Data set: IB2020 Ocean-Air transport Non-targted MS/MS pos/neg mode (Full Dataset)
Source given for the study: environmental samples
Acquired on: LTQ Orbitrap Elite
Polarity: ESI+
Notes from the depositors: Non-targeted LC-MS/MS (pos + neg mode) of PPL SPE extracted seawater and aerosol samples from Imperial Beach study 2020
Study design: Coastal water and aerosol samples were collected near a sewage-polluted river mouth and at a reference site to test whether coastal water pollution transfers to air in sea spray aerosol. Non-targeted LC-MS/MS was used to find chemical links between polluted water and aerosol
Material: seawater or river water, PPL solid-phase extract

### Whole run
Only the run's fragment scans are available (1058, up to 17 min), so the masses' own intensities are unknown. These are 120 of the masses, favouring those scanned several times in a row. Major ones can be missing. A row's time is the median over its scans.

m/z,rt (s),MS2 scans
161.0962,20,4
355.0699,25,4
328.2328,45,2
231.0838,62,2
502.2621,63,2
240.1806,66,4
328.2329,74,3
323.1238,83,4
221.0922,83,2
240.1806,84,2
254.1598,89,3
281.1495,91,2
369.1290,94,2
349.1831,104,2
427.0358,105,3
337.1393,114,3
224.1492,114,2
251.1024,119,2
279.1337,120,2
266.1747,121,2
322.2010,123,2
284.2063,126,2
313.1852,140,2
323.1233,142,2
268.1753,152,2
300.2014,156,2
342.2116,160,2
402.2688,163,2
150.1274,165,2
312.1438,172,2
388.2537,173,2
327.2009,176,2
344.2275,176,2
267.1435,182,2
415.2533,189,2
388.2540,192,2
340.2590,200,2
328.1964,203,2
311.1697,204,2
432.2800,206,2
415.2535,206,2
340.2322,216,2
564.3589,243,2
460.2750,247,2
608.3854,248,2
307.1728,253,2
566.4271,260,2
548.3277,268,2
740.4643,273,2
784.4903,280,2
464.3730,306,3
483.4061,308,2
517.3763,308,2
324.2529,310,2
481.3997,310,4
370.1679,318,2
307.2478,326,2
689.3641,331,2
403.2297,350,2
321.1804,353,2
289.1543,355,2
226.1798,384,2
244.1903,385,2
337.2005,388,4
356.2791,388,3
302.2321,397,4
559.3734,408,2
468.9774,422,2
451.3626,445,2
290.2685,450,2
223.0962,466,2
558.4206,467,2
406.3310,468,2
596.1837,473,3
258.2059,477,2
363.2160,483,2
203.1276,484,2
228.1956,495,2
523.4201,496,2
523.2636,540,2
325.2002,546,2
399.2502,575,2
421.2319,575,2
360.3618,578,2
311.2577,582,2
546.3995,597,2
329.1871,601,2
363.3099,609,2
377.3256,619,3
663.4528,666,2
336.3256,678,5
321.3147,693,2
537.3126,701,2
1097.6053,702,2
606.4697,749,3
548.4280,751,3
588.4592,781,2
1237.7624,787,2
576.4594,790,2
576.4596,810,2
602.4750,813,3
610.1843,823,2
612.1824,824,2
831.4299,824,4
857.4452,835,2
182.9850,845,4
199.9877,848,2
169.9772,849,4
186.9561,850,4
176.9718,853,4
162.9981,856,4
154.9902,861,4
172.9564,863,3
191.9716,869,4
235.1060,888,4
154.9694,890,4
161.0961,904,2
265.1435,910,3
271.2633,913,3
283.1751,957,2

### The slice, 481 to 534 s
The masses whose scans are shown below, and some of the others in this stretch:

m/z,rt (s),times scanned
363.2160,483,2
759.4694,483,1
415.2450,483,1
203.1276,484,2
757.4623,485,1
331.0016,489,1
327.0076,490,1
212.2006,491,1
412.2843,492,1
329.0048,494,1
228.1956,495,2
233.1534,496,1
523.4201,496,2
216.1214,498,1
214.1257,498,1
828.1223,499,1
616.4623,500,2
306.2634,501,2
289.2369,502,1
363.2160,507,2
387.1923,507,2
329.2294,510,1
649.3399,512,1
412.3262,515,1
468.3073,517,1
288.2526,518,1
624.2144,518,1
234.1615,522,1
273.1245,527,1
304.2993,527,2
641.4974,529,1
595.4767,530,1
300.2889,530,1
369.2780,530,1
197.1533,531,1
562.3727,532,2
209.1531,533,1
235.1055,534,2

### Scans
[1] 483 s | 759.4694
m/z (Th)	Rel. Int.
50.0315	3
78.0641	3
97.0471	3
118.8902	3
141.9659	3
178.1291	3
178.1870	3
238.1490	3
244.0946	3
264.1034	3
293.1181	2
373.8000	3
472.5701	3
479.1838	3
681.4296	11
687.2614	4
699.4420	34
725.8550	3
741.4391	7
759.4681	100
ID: Tentative composition C42H65N2O10+. The selected precursor is its M+2 isotope peak.

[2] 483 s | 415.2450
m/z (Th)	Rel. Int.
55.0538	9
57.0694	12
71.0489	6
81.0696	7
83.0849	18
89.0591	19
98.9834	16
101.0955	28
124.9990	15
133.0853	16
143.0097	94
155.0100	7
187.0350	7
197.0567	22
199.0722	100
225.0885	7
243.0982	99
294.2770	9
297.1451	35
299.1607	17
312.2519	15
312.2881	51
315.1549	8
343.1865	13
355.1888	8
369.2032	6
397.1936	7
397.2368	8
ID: C18H40O8P+; most likely C18H39O8P as [M+H]+. No structure assigned.
Ranked candidates for C18H39O8P [M+H]+:
- bis(2-butoxyethyl) 2-(3-hydroxybutoxy)ethyl phosphate, CCCCOCCOP(=O)(OCCOCCCC)OCCOCCC(C)O (0.24)
- bis(2-butoxyethyl) 2-(4-hydroxybutoxy)ethyl phosphate, CCCCOCCOP(=O)(OCCOCCCC)OCCOCCCCO (0.10)
- bis(2-butoxyethyl) 2-(2-hydroxybutoxy)ethyl phosphate, CCCCOCCOP(=O)(OCCOCCCC)OCCOCC(O)CC (in silico) (0.05)
- none of these (0.61)

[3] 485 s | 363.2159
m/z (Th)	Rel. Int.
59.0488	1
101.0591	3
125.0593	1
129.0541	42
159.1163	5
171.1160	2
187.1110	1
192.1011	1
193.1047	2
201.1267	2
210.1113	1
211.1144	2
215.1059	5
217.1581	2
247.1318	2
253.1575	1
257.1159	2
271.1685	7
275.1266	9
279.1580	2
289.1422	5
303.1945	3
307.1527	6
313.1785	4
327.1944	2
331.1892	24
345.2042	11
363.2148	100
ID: The ion is C21H31O5+.

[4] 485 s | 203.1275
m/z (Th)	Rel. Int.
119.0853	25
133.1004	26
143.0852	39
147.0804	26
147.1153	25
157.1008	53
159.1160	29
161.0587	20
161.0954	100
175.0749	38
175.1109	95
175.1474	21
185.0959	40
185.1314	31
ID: The ion is C10H19O4+. May be an in-source fragment.

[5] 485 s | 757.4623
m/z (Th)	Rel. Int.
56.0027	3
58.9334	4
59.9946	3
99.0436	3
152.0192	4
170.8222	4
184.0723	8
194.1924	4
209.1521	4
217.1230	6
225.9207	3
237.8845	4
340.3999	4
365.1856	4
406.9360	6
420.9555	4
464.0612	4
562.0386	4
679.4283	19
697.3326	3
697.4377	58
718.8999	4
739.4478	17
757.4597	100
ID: Precursor loses H2O to 739.4478, C2H4O2 to 697.4377. Tentative composition C42H65N2O10+. This scan alone may not settle the call.

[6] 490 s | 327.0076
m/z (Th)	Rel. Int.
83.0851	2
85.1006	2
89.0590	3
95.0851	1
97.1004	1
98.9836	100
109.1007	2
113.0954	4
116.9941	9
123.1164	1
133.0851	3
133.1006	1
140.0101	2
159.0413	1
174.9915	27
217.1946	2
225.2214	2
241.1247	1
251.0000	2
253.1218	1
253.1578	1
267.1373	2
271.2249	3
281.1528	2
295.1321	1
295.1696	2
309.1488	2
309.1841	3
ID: Tentative composition C9H19Cl3O4P+.
Ranked candidates for C9H18Cl3O4P [M+H]+:
- Tris(2-chloropropyl) phosphate, CC(Cl)COP(=O)(OCC(C)Cl)OCC(C)Cl (0.37)
- Tris(1-chloro-2-propyl)phosphate, CC(CCl)OP(=O)(OC(C)CCl)OC(C)CCl (0.17)
- bis(1-chloropropan-2-yl) 2-chloropropyl phosphate, CC(Cl)COP(=O)(OC(C)CCl)OC(C)CCl (0.06)
- 1-chloropropan-2-yl bis(2-chloropropyl) phosphate, CC(Cl)COP(=O)(OCC(C)Cl)OC(C)CCl (0.04)
- Tris(3-chloropropyl) phosphate, O=P(OCCCCl)(OCCCCl)OCCCCl (0.04)
- none of these (0.32)

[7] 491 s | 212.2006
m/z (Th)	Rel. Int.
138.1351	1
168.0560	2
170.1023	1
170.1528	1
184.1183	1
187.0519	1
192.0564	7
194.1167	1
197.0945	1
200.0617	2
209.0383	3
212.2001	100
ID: Tentative composition C13H26NO+. This scan alone may not settle the call.

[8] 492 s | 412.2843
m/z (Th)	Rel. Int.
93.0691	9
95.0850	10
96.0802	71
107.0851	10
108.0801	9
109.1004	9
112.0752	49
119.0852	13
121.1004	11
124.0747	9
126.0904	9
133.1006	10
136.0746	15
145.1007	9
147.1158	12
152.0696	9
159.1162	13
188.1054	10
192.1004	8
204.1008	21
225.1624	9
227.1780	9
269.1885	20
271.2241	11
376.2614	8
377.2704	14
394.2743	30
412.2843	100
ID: Assigned ions: 112.0752 C6H10NO+, 96.0802 C6H10N+. The ion is C26H38NO3+.

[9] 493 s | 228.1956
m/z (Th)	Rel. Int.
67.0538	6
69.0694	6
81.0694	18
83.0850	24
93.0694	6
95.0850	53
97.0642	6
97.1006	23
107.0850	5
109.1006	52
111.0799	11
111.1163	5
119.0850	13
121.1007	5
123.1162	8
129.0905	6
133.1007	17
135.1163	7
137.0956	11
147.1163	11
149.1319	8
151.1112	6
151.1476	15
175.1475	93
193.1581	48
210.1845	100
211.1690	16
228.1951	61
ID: The ion is C13H26NO2+.

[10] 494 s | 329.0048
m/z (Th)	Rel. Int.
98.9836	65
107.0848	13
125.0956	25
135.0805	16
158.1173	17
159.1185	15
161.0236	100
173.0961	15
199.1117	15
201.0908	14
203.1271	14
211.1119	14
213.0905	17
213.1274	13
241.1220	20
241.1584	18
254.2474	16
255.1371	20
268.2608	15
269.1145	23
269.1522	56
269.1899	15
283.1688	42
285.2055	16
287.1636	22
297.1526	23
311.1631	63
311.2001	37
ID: By mass alone: 125.0956 C8H13O+, 107.0848 C8H11+.

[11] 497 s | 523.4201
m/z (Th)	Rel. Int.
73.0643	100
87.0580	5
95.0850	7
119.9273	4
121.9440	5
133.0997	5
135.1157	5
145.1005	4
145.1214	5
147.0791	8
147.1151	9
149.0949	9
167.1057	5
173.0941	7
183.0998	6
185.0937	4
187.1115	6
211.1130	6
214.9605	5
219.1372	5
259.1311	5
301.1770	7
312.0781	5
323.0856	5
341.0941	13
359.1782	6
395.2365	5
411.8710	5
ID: By mass alone: 149.0949 C10H13O+, 145.1214 C8H17O2+, 135.1157 C10H15+, 95.0850 C7H11+, 73.0643 C4H9O+. Tentative formulas, best first: C28H59O8+, score 0.50.

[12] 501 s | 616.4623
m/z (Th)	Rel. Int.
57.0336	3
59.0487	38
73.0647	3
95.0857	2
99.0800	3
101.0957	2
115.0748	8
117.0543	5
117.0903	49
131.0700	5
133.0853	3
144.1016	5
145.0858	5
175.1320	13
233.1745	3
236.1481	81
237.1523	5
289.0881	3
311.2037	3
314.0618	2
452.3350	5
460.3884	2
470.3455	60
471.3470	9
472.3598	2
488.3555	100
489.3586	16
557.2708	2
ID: The ion is C30H66NO11+. Likely class: Organooxygen compounds. This scan alone may not settle the call.

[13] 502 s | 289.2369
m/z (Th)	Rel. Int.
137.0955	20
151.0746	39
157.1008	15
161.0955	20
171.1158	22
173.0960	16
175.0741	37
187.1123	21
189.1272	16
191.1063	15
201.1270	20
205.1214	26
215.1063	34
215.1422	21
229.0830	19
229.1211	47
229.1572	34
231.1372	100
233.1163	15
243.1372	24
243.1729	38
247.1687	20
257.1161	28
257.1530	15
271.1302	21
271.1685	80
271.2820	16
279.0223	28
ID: Tentative composition C16H33O4+. Another ion of the same compound would help confirm this.

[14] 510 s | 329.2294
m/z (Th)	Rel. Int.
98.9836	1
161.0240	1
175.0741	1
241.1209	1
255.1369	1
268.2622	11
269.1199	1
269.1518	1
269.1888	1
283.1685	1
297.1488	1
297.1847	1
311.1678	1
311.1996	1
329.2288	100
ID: The ion is C16H34NaO5+. Another ion of the same compound would help confirm this.

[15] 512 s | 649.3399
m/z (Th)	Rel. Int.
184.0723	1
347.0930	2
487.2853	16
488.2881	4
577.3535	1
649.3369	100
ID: Precursor loses C6H10O5 to 487.2853. C29H54NaO14+; most likely C29H54O14 as [M+Na]+. No structure assigned.

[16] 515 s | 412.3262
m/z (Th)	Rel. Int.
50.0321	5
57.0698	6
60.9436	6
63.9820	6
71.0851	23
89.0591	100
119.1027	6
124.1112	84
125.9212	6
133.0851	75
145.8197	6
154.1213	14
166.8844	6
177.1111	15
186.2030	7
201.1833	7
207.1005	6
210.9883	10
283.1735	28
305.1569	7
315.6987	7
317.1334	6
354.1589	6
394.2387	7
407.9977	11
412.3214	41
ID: Assigned ions: 283.1735 C12H27O7+, 133.0851 C6H13O3+, 89.0591 C4H9O2+, 71.0851 C5H11+. Tentative composition C20H46NO7+.

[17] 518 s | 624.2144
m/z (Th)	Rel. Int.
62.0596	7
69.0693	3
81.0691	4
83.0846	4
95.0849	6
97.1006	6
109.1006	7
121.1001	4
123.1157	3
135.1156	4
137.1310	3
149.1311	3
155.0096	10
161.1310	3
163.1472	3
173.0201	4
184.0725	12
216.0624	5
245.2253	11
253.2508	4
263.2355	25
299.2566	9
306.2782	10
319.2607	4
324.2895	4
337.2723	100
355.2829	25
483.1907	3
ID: By mass alone: 109.1006 C8H13+, 97.1006 C7H13+, 95.0849 C7H11+, 62.0596 C2H8NO+.

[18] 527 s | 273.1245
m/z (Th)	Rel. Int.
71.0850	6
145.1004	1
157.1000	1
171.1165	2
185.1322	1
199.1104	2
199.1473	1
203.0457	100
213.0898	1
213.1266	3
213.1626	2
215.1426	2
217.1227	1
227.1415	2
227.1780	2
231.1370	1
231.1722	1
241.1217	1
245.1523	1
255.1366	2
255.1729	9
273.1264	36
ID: Tentative composition C15H22KO2+. Another ion of the same compound would help confirm this.

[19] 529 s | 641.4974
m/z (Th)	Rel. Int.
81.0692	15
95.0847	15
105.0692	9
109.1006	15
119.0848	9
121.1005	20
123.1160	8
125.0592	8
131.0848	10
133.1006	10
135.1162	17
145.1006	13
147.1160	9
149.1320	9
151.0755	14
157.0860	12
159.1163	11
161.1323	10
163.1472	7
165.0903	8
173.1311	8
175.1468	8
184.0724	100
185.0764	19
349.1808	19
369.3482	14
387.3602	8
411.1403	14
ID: By mass alone: 135.1162 C10H15+, 121.1005 C9H13+, 109.1006 C8H13+, 95.0847 C7H11+, 81.0692 C6H9+.

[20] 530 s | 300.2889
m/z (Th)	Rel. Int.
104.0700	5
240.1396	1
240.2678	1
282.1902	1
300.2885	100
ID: Precursor loses C2H4O2 to 240.2678. C18H38NO2+; most likely C18H37NO2 as [M+H]+. No structure assigned.

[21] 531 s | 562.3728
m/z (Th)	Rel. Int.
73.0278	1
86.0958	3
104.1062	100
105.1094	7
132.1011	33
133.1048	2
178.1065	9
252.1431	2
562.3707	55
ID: Fragment formulas: 178.1065 C7H16NO4+, 132.1011 C6H14NO2+, 104.1062 C5H14NO+. [M+H]+ of C32H51NO7; a weak lead is LDGCC 22:6, CCC=CCC=CCC=CCC=CCC=CCC=CCCC(=O)OCC(O)COC(OCC[N+](C)(C)C)C(=O)[O-] or something close to it.

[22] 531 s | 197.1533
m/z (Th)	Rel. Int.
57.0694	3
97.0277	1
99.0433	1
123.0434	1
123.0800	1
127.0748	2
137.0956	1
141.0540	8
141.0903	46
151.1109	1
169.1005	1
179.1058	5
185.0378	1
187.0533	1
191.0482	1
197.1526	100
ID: Precursor loses C4H8 to 141.0903. C12H21O2+; most likely C12H20O2 as [M+H]+. No structure assigned.

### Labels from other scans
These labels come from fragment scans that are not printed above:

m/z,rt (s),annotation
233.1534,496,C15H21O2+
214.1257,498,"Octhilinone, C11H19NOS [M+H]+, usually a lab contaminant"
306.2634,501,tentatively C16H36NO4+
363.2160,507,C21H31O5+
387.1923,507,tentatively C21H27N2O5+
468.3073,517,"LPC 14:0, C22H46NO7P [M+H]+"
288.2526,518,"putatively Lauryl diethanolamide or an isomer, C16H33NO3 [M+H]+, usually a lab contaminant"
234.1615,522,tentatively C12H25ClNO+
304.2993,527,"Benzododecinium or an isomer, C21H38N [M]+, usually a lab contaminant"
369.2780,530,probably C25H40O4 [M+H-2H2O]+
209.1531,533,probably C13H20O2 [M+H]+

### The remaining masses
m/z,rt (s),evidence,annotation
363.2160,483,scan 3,C21H31O5+
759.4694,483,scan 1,perhaps an isotope peak of C42H65N2O10+
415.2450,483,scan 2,probably C18H39O8P [M+H]+
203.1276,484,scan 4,probably C10H19O4+
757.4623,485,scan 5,tentatively C42H65N2O10+
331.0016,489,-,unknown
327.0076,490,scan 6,tentatively C9H19Cl3O4P+
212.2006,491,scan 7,tentatively C13H26NO+
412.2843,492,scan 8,C26H38NO3+
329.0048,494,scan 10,unknown
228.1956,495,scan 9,C13H26NO2+
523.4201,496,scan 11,unknown
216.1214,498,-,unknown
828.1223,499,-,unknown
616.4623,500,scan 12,probably C30H66NO11+
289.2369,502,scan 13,tentatively C16H33O4+
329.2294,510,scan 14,probably C16H34NaO5+
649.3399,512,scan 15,probably C29H54O14 [M+Na]+
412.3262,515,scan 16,tentatively C20H46NO7+
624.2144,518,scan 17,unknown
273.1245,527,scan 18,tentatively C15H22KO2+
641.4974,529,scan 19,unknown
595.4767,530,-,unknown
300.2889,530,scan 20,probably C18H37NO2 [M+H]+
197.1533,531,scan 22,probably C12H20O2 [M+H]+
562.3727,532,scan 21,"tentatively LDGCC 22:6 or an isomer, C32H51NO7 [M+H]+"
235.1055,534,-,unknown